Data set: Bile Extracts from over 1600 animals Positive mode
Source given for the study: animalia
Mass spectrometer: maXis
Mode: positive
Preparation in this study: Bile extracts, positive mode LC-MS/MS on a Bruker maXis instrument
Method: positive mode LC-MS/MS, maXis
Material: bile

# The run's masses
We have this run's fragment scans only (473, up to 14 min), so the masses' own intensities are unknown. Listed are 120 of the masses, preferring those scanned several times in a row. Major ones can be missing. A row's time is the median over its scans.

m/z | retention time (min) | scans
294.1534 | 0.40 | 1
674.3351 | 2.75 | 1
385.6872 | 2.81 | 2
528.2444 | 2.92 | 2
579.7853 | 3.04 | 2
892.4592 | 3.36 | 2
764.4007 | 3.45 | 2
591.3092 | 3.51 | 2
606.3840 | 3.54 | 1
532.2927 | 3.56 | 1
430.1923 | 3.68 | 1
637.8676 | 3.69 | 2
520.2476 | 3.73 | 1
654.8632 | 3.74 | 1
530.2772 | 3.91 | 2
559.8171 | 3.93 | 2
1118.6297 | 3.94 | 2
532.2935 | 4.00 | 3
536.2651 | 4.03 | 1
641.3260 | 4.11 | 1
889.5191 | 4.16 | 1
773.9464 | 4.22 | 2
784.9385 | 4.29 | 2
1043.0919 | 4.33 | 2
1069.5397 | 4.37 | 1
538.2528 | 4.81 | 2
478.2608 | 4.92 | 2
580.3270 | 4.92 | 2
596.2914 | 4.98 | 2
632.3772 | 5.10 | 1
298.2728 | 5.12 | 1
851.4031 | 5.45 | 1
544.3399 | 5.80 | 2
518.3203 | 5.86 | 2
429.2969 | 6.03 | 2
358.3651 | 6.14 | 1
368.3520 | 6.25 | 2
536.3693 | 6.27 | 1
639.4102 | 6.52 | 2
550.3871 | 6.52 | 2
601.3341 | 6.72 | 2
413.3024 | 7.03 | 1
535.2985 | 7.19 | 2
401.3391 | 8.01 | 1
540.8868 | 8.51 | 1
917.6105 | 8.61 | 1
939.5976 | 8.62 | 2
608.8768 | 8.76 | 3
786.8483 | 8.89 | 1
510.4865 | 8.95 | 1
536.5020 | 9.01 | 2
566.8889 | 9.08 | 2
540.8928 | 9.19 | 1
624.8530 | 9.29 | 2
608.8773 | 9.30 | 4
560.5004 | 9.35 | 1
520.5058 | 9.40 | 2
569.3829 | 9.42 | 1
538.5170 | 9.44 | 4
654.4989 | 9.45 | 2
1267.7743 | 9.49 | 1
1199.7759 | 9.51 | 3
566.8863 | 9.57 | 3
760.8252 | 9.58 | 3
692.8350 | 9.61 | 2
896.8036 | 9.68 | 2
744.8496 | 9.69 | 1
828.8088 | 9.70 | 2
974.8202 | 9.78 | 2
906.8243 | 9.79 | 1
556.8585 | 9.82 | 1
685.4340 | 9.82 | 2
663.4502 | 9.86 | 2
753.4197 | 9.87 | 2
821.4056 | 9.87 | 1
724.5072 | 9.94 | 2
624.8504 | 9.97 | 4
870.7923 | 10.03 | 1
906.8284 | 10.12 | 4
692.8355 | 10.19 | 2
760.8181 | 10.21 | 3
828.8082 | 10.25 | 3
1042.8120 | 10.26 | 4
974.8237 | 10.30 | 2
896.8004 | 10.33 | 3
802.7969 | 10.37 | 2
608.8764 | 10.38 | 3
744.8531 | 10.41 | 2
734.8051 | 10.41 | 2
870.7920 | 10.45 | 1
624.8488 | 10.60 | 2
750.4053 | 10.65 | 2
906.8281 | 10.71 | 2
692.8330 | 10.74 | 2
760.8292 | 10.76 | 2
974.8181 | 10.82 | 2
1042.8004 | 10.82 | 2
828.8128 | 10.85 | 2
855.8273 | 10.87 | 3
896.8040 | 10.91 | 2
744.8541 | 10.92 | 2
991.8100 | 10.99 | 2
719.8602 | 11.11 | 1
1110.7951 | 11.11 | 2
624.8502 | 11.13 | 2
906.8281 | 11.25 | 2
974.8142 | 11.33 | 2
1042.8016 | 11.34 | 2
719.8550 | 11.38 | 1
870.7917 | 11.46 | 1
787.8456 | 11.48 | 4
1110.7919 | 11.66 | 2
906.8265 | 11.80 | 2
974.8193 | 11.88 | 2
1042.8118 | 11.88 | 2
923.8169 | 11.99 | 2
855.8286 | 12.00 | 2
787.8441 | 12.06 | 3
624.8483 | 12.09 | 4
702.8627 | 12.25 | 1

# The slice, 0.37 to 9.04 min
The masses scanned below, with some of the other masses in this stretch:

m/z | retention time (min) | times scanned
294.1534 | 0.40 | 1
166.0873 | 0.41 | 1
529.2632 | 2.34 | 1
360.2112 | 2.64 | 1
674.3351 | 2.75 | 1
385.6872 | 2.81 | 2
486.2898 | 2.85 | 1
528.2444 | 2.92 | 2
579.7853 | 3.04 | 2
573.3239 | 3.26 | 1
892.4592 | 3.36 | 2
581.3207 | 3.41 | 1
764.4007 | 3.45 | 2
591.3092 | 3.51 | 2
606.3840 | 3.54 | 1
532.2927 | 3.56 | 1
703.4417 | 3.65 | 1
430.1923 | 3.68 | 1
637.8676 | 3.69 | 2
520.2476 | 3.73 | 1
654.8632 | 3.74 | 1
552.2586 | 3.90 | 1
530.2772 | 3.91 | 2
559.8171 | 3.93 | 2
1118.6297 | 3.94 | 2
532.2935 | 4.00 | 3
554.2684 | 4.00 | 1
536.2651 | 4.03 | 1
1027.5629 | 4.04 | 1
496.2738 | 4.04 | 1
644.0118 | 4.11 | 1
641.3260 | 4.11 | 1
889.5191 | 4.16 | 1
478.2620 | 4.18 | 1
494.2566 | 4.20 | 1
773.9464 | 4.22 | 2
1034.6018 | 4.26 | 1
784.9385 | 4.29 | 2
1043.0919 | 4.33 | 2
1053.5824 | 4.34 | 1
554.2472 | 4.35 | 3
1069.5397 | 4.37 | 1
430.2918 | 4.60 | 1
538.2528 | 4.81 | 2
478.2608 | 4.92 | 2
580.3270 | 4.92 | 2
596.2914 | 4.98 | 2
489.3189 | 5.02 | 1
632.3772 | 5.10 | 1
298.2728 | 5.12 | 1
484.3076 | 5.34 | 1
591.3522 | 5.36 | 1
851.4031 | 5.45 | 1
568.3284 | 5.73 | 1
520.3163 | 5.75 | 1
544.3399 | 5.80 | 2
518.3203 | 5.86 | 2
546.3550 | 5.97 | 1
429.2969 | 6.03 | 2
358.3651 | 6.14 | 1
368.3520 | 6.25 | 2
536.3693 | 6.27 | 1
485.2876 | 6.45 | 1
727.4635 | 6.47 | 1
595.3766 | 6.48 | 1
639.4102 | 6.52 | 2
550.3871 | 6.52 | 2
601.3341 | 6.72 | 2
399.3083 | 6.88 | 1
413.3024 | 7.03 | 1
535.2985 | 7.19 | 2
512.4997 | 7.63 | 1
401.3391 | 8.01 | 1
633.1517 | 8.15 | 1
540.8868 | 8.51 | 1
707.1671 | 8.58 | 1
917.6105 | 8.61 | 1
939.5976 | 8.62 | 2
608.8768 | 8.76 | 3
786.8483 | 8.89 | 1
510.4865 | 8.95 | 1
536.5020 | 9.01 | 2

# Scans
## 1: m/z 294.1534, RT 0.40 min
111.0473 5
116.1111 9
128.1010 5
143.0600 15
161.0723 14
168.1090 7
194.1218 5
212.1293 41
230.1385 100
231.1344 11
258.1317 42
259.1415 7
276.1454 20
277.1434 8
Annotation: Fragments: 258.1317 C12H20NO5+, 230.1385 C11H20NO4+. C12H24NO7+; most likely C12H23NO7 as [M+H]+. No structure assigned. (p = 0.93). Class: Carboxylic acids and derivatives.
Candidates for C12H23NO7 [M+H]+, with the chance of each: CC(C)CC(NC(C=O)C(O)C(O)C(O)CO)C(=O)O (6%); CC(C)CC(NCC(=O)C(O)C(O)C(O)CO)C(=O)O (5%); something else (89%)

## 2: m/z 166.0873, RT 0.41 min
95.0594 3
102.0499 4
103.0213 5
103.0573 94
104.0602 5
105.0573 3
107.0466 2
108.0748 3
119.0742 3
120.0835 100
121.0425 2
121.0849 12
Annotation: Tentative composition C9H12NO2+. This scan alone may not settle the call. Some main peaks are unassigned, so the spectrum may be mixed.

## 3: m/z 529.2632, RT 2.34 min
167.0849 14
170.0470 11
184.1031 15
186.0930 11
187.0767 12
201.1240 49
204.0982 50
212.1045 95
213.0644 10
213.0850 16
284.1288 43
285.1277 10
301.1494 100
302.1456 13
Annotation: Assigned ions: 284.1288 C17H18NO3+, 204.0982 C7H14N3O4+, 201.1240 C9H17N2O3+. C22H37N6O9+; most likely C22H36N6O9 as [M+H]+. No structure assigned. (p = 0.93)

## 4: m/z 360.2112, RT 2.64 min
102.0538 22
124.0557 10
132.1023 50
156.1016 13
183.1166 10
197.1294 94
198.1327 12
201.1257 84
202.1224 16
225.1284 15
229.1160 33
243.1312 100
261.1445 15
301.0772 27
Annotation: Fragment formulas: 261.1445 C11H21N2O5+, 229.1160 C10H17N2O4+, 202.1224 C13H16NO+, 197.1294 C10H17N2O2+, 132.1023 C6H14NO2+, 102.0538 C4H8NO2+. C16H30N3O6+; most likely C16H29N3O6 as [M+H]+. No structure assigned. (p = 0.77).
Candidates for C16H29N3O6 [M+H]+, with the chance of each: Val-Glu-Ile, CCC(C)C(NC(=O)C(CCC(=O)O)NC(=O)C(N)C(C)C)C(=O)O (7%); Val-Glu-Leu, CC(C)CC(NC(=O)C(CCC(=O)O)NC(=O)C(N)C(C)C)C(=O)O (5%); something else (88%)

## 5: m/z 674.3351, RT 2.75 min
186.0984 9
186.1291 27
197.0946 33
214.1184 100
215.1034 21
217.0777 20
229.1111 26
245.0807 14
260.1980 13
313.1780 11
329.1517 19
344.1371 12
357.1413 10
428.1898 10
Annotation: C28H48N7O12+; most likely C28H47N7O12 as [M+H]+. No structure assigned. This scan alone may not settle the call. (p = 0.81)

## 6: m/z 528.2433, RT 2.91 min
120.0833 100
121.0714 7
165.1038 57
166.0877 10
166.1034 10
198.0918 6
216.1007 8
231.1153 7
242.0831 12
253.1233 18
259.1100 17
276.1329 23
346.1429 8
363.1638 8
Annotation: Tentative composition C26H34N5O7+. (p = 0.54)

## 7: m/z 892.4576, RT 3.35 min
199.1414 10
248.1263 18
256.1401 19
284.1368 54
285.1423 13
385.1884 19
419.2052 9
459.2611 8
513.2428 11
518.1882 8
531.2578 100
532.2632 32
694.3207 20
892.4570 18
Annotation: [M+H]+ of C44H61N9O11; probably CC(C)C(N)C(=O)NC(C(=O)NC(Cc1ccc(O)cc1)C(=O)N1CCCC1C(=O)NC(Cc1c[nH]c2ccccc12)C(=O)NC(C(=O)NC(CCC(N)=O)C(=O)O)C(C)O)C(C)C or a near isomer. (p = 0.73)

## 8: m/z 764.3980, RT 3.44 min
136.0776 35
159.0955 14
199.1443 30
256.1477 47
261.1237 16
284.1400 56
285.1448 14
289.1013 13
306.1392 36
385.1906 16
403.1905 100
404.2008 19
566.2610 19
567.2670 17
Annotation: Peaks explained: 567.2670 C31H39N2O8+, 284.1400 C16H18N3O2+, 261.1237 C14H17N2O3+, 199.1443 C10H19N2O2+. [M+H]+ of C39H53N7O9; probably CC(C)C(N)C(=O)NC(C(=O)NC(Cc1ccc(O)cc1)C(=O)N1CCCC1C(=O)NC(Cc1c[nH]c2ccccc12)C(=O)NC(C(=O)O)C(C)O)C(C)C or a near isomer. (p = 0.71)

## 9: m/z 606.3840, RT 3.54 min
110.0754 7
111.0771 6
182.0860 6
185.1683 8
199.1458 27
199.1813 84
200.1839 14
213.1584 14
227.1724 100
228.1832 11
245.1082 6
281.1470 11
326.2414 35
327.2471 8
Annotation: Peaks explained: 199.1813 C11H23N2O+, 199.1458 C10H19N2O2+. Tentative composition C31H52N5O7+. (p = 0.54)

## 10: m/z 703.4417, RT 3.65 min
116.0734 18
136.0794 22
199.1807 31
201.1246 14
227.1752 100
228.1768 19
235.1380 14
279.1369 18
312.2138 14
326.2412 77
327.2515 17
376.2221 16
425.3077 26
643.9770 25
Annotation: Peaks explained: 227.1752 C12H23N2O2+, 199.1807 C11H23N2O+. C36H59N6O8+; most likely C36H58N6O8 as [M+H]+. No structure assigned. (p = 0.94).
Candidates for C36H58N6O8 [M+H]+, with the chance of each: CC(C)CC(N)C(=O)NC(CC(C)C)C(=O)NC(C(=O)NC(C(=O)NC(Cc1ccc(O)cc1)C(=O)N1CCCC1C(=O)O)C(C)C)C(C)C (in silico) (11%); something else (89%)

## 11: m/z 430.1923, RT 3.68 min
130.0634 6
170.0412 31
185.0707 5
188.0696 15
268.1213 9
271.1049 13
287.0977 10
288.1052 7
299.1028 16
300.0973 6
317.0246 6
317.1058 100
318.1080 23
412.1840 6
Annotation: Fragments: 287.0977 C13H16N2NaO4+, 271.1049 C13H16N2NaO3+. C20H29N3NaO6+; most likely C20H29N3O6 as [M+Na]+. No structure assigned. (p = 0.92) Class: Polypeptides.

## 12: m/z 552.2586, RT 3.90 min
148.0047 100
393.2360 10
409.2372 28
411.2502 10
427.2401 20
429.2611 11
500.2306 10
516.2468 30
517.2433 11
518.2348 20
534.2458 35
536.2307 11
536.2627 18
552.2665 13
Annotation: C26H43NNaO8S+; most likely C26H43NO8S as [M+Na]+. No structure assigned. This scan alone may not settle the call. (p = 0.89).
Candidates for C26H43NO8S [M+Na]+, with the chance of each: CC(C=CC(=O)NCCS(=O)(=O)O)C1CCC2C3C(O)C(O)C4CC(O)CCC4(C)C3CC(O)C12C (9%); CC12CCC(O)CC1CC(O)C1C2CCC2(C)C(C(CCC(=O)NCCS(=O)(=O)O)C(=O)O)CCC12 (in silico) (6%); something else (85%)

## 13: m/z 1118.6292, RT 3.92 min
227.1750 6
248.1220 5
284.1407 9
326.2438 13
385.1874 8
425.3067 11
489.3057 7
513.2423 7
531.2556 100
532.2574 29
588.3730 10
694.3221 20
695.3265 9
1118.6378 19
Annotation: Tentative composition C56H84N11O13+. Some main peaks are unassigned, so the spectrum may be mixed.

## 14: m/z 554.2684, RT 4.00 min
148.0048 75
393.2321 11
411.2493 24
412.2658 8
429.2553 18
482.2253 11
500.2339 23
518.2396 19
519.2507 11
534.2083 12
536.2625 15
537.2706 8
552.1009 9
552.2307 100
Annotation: Tentative composition C26H45NNaO8S+. This scan alone may not settle the call.

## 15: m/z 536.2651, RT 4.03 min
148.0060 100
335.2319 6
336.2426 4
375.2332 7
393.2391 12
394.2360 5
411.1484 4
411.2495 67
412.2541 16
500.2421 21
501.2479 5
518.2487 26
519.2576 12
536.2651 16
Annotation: Tentatively CC(CCC(=O)NCCS(=O)(=O)O)C1CCC2C3C(O)CC4CC(O)CCC4(C)C3CC(=O)C12C or a related isomer (C26H43NO7S, [M+Na]+). (p = 0.61)

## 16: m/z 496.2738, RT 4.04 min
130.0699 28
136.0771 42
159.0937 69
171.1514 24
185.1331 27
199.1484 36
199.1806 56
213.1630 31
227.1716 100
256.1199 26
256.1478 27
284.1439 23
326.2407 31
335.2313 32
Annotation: Tentatively CC(CCC(=O)NCCS(=O)(=O)O)C1CCC2C3C(O)CC4CC(=O)CCC4(C)C3CC(O)C12C or a related isomer (C26H43NO7S, [M+H-H2O]+). This scan alone may not settle the call. (p = 0.54).
Candidates, with the chance of each: CC(CCC(=O)NCCS(=O)(=O)O)C1CCC2C3C(O)CC4CC(=O)CCC4(C)C3CC(O)C12C as [M+H-H2O]+ (10%); CC(CCC(=O)NCCS(=O)(=O)O)C1CCC2C3CCC4CC(=O)CCC4(C)C3=CC(O)C12C as [M+H]+ (in silico) (9%); something else (81%)

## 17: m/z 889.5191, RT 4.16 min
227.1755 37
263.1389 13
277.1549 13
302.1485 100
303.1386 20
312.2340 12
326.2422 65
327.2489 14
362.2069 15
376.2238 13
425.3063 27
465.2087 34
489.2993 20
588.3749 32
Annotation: Tentatively CC(C)CC(N)C(=O)NC(CC(C)C)C(=O)NC(C(=O)NC(C(=O)NC(Cc1ccc(O)cc1)C(=O)N1CCCC1C(=O)NC(Cc1c[nH]c2ccccc12)C(=O)O)C(C)C)C(C)C or a related isomer (C47H68N8O9, [M+H]+). (p = 0.63)

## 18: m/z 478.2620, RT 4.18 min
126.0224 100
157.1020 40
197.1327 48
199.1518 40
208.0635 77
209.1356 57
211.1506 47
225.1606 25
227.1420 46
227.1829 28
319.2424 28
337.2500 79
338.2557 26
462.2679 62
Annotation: Assigned product ions: 337.2500 C24H33O+, 208.0635 C7H14NO4S+, 126.0224 C2H8NO3S+. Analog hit: (((3a,7a,14a)-3,7,14-trihydroxy-24-oxocholan-24-yl)amino)ethanesulfonic acid | CC(CCC(=O)NCCS(=O)(=O)O)C1CCC2(O)C3C(O)CC4CC(O)CCC4(C)C3CCC12C | [M+H-2H2O]+ | delta -2.0157 | -H2. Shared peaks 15, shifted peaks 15. That gives C26H40NO5S+. Treat the relationship as a lead only.

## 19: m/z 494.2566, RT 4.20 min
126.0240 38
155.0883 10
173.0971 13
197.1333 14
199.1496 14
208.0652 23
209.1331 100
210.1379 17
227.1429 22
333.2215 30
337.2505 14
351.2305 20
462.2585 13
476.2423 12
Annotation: Assigned product ions: 227.1429 C16H19O+, 209.1331 C16H17+, 208.0652 C7H14NO4S+. Ion formula C26H40NO6S+; adduct and structure open. (p = 0.97). Class: Steroids and steroid derivatives.
Candidates, with the chance of each: CC(CCC(=O)NCCS(=O)(=O)O)C1CCC2C3C(O)CC4=CC(=O)CCC4(C)C3CC(O)C12C as [M+H-H2O]+ (in silico) (12%); CC(CCC(=O)NCCS(=O)(=O)O)C1CCC2C3C=CC4=CC(=O)CCC4(C)C3CC(O)C12C as [M+H]+ (in silico) (9%); something else (79%)

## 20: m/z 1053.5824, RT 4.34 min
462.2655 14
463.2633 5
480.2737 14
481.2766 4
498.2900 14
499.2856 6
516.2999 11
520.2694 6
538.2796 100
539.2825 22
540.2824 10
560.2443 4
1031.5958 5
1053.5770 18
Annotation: Ion formula C52H90N2NaO14S2+; adduct and structure open. Some main peaks are unassigned, so the spectrum may be mixed.

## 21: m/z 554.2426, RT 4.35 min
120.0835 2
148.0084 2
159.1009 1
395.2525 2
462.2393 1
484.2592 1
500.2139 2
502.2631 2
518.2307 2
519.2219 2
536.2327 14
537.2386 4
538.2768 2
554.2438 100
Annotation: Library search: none. Tentative formulas, best first: C30H34F2N3O5+, score 0.17. Precursor loses H2O to 536.2327, 3 H2O to 500.2139.

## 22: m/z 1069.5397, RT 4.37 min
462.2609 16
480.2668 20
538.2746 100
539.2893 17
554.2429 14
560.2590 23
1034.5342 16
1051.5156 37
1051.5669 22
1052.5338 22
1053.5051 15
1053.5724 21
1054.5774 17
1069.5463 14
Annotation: Tentative composition C52H90KN2O14S2+. This ion alone may not settle the call. Some main peaks are unassigned, so the spectrum may be mixed.

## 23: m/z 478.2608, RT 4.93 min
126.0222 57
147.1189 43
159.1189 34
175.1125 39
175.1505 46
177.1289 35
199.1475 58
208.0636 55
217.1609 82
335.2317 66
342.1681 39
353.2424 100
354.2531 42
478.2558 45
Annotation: Peaks explained: 208.0636 C7H14NO4S+, 199.1475 C15H19+, 126.0222 C2H8NO3S+. C26H40NO5S+; most likely C26H39NO5S as [M+H]+. No structure assigned. (p = 0.88). Class: Steroids and steroid derivatives.
Candidates, with the chance of each: CC(CCC(=O)NCCS(=O)(=O)O)C1CCC2C3C=CC4=CC(=O)CCC4(C)C3CCC12C as [M+H]+ (in silico) (17%); CC(CCC(=O)NCCS(=O)(=O)O)C1CCC2C3C(O)CC4=CC(=O)CCC4(C)C3CCC12C as [M+H-H2O]+ (6%); something else (77%)

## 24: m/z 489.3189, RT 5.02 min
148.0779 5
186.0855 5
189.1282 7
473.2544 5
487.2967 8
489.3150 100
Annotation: Ion formula C27H46NaO6+; adduct and structure open. This scan alone may not settle the call.

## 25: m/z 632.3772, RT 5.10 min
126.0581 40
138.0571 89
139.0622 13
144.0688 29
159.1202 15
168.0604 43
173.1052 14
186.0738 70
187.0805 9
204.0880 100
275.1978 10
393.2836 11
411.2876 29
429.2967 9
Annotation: Tentative composition C35H54NO9+. Some main peaks are unassigned, so the spectrum may be mixed.

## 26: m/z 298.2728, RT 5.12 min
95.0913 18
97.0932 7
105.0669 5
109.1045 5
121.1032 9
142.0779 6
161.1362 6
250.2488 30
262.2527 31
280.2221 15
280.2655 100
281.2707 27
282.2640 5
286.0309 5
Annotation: C18H36NO2+; most likely C18H35NO2 as [M+H]+. No structure assigned. This scan alone may not settle the call. (p = 0.74)

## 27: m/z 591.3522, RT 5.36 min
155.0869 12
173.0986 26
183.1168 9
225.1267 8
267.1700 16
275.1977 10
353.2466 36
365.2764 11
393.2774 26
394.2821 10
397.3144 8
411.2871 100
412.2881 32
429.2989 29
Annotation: Assigned product ions: 429.2989 C27H41O4+, 411.2871 C27H39O3+, 393.2774 C27H37O2+, 353.2466 C24H33O2+, 183.1168 C14H15+, 155.0869 C12H11+. Tentative composition C33H51O9+. (p = 0.76)

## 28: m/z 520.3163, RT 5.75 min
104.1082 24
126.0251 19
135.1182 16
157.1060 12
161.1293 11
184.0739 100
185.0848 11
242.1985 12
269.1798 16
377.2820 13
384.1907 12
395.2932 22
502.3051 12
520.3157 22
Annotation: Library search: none. Formula: undetermined. Precursor loses H2O to 502.3051. By mass alone: 135.1182 C10H15+, 104.1082 C5H14NO+.

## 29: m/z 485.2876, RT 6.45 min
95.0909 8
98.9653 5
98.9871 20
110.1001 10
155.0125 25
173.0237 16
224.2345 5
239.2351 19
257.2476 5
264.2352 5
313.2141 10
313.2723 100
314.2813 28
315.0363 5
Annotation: Fragment formulas: 313.2723 C19H37O3+, 239.2351 C16H31O+. C22H45O9P, [M+H]+: LPG 16:0 or an isomer (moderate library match).

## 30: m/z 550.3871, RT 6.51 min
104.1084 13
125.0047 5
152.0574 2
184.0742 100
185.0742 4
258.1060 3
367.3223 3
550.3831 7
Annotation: [M+H]+ of LPC 20:1, C28H56NO7P (rule-based lipid annotation). The chain is known only by its carbons and double bonds.

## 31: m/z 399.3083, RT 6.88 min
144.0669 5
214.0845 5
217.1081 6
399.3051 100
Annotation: Tentative composition C26H40NO2+. The selected precursor is its M+1 isotope peak. (p = 0.58)

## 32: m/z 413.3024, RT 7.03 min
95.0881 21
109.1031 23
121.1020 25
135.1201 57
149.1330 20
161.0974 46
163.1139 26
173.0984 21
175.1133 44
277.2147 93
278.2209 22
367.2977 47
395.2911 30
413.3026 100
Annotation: Peaks explained: 367.2977 C26H39O+, 277.2147 C18H29O2+. C27H41O3+; most likely C27H40O3 as [M+H]+. No structure assigned. (p = 0.92).
Candidates for C27H40O3 [M+H]+, with the chance of each: CC(CCCC(C)C1CCC2C3C=CC4=CC(=O)CCC4(C)C3CCC12C)C(=O)O (in silico) (15%); COC(=O)CCCCC(C)C1CCC2C3C=CC4=CC(=O)CCC4(C)C3CCC12C (4%); something else (81%)

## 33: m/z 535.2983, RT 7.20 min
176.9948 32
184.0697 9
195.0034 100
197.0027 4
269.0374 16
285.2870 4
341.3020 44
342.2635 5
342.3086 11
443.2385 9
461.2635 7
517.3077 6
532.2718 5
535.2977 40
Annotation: Peaks explained: 443.2385 C19H40O9P+, 341.3020 C21H41O3+. Probably LPG 18:0, C24H49O9P, as [M+Na]+. (p = 0.71)

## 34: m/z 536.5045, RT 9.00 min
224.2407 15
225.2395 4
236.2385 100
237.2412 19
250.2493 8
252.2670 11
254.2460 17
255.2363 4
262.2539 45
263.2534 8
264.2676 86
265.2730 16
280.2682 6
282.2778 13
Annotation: Fragments: 264.2676 C18H34N+, 262.2539 C18H32N+, 254.2460 C16H32NO+, 236.2385 C16H30N+. Cer 34:2;O2, C34H65NO3, [M+H]+; ceramide by its class-specific fragments.

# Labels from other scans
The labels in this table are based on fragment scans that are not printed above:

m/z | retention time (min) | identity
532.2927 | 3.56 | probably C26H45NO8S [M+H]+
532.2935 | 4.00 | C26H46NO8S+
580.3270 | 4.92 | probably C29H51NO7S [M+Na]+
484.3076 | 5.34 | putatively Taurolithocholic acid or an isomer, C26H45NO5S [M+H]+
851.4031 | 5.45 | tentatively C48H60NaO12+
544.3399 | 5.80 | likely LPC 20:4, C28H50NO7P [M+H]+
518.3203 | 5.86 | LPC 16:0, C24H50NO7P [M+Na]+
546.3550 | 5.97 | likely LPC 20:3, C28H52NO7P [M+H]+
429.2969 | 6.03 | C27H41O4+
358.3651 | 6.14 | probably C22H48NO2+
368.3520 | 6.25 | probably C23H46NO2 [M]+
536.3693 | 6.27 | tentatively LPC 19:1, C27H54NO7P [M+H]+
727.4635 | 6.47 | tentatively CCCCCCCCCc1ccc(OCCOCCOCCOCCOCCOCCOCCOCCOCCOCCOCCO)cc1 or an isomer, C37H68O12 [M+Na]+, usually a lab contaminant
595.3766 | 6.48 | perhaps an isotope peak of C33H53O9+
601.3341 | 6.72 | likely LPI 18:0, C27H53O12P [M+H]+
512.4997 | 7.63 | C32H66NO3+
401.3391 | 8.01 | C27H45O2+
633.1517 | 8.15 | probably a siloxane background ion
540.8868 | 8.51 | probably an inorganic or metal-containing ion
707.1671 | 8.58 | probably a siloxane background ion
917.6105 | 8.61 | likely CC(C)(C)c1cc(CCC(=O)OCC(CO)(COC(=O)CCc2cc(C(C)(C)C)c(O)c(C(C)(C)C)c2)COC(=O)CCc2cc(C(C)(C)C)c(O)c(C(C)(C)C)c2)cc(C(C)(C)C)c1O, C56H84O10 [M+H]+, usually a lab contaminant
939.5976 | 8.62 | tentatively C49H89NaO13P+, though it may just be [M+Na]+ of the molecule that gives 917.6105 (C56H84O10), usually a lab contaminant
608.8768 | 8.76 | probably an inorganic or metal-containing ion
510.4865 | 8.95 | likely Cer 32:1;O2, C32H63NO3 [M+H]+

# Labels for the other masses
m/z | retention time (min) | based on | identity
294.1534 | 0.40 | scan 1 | probably C12H23NO7 [M+H]+
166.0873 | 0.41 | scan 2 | tentatively C9H12NO2+ (the spectrum may be mixed)
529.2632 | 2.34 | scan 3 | probably C22H36N6O9 [M+H]+
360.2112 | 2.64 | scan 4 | probably C16H29N3O6 [M+H]+
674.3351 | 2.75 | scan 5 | probably C28H47N7O12 [M+H]+
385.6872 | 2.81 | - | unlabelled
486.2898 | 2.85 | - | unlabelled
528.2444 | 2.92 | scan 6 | tentatively C26H34N5O7+
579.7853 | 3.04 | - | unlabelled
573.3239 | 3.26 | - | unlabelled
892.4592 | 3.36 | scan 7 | likely CC(C)C(N)C(=O)NC(C(=O)NC(Cc1ccc(O)cc1)C(=O)N1CCCC1C(=O)NC(Cc1c[nH]c2ccccc12)C(=O)NC(C(=O)NC(CCC(N)=O)C(=O)O)C(C)O)C(C)C or an isomer, C44H61N9O11 [M+H]+
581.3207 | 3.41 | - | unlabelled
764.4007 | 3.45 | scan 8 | likely CC(C)C(N)C(=O)NC(C(=O)NC(Cc1ccc(O)cc1)C(=O)N1CCCC1C(=O)NC(Cc1c[nH]c2ccccc12)C(=O)NC(C(=O)O)C(C)O)C(C)C or an isomer, C39H53N7O9 [M+H]+
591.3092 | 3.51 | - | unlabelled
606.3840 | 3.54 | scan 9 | tentatively C31H52N5O7+
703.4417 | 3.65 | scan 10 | probably C36H58N6O8 [M+H]+
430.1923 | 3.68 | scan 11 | probably C20H29N3O6 [M+Na]+
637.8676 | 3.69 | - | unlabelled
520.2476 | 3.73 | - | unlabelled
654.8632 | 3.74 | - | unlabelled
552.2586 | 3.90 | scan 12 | probably C26H43NO8S [M+Na]+
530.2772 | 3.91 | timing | probably [M+H]+ of the molecule that gives 552.2586 (C26H43NO8S)
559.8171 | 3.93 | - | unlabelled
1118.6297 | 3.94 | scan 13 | tentatively C56H84N11O13+ (the spectrum may be mixed)
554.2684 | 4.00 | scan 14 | tentatively C26H45NNaO8S+
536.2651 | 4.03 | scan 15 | tentatively CC(CCC(=O)NCCS(=O)(=O)O)C1CCC2C3C(O)CC4CC(O)CCC4(C)C3CC(=O)C12C or an isomer, C26H43NO7S [M+Na]+
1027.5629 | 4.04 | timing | probably [2M+H]+ of the molecule that gives 536.2651 (C26H43NO7S)
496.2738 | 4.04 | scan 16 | tentatively CC(CCC(=O)NCCS(=O)(=O)O)C1CCC2C3C(O)CC4CC(=O)CCC4(C)C3CC(O)C12C or an isomer, C26H43NO7S [M+H-H2O]+
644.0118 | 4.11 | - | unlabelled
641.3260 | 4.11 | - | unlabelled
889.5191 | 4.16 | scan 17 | tentatively CC(C)CC(N)C(=O)NC(CC(C)C)C(=O)NC(C(=O)NC(C(=O)NC(Cc1ccc(O)cc1)C(=O)N1CCCC1C(=O)NC(Cc1c[nH]c2ccccc12)C(=O)O)C(C)C)C(C)C or an isomer, C47H68N8O9 [M+H]+
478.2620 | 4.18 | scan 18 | C26H40NO5S+
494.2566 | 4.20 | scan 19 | C26H40NO6S+
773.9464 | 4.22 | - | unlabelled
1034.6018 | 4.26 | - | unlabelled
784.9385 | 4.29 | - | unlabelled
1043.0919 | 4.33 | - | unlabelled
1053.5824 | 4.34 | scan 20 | probably C52H90N2NaO14S2+ (the spectrum may be mixed)
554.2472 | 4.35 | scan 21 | unlabelled
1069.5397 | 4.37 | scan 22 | tentatively C52H90KN2O14S2+ (the spectrum may be mixed)
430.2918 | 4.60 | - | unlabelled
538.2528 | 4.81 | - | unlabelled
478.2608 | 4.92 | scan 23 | probably C26H39NO5S [M+H]+
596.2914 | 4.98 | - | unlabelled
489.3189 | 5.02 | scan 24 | probably C27H46NaO6+
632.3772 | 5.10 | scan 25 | tentatively C35H54NO9+ (the spectrum may be mixed)
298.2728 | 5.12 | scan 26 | probably C18H35NO2 [M+H]+
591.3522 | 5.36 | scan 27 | tentatively C33H51O9+
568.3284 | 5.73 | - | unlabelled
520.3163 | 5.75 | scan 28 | unlabelled
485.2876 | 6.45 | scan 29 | tentatively LPG 16:0 or an isomer, C22H45O9P [M+H]+
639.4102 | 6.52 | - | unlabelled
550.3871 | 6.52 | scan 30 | LPC 20:1, C28H56NO7P [M+H]+
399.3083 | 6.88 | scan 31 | perhaps an isotope peak of C26H40NO2+
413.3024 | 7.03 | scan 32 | probably C27H40O3 [M+H]+
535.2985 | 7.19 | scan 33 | likely LPG 18:0, C24H49O9P [M+Na]+
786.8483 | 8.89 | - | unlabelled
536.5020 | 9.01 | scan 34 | Cer 34:2;O2, C34H65NO3 [M+H]+

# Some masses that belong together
- At 3.90 min, 2 masses probably come from one molecule, C26H43NO8S: 552.2586 [M+Na]+ and 530.2772 [M+H]+.
- At 4.03 min, 2 masses probably come from one molecule, tentatively CC(CCC(=O)NCCS(=O)(=O)O)C1CCC2C3C(O)CC4CC(O)CCC4(C)C3CC(=O)C12C or an isomer (C26H43NO7S): 536.2651 [M+Na]+ and 1027.5629 [2M+H]+.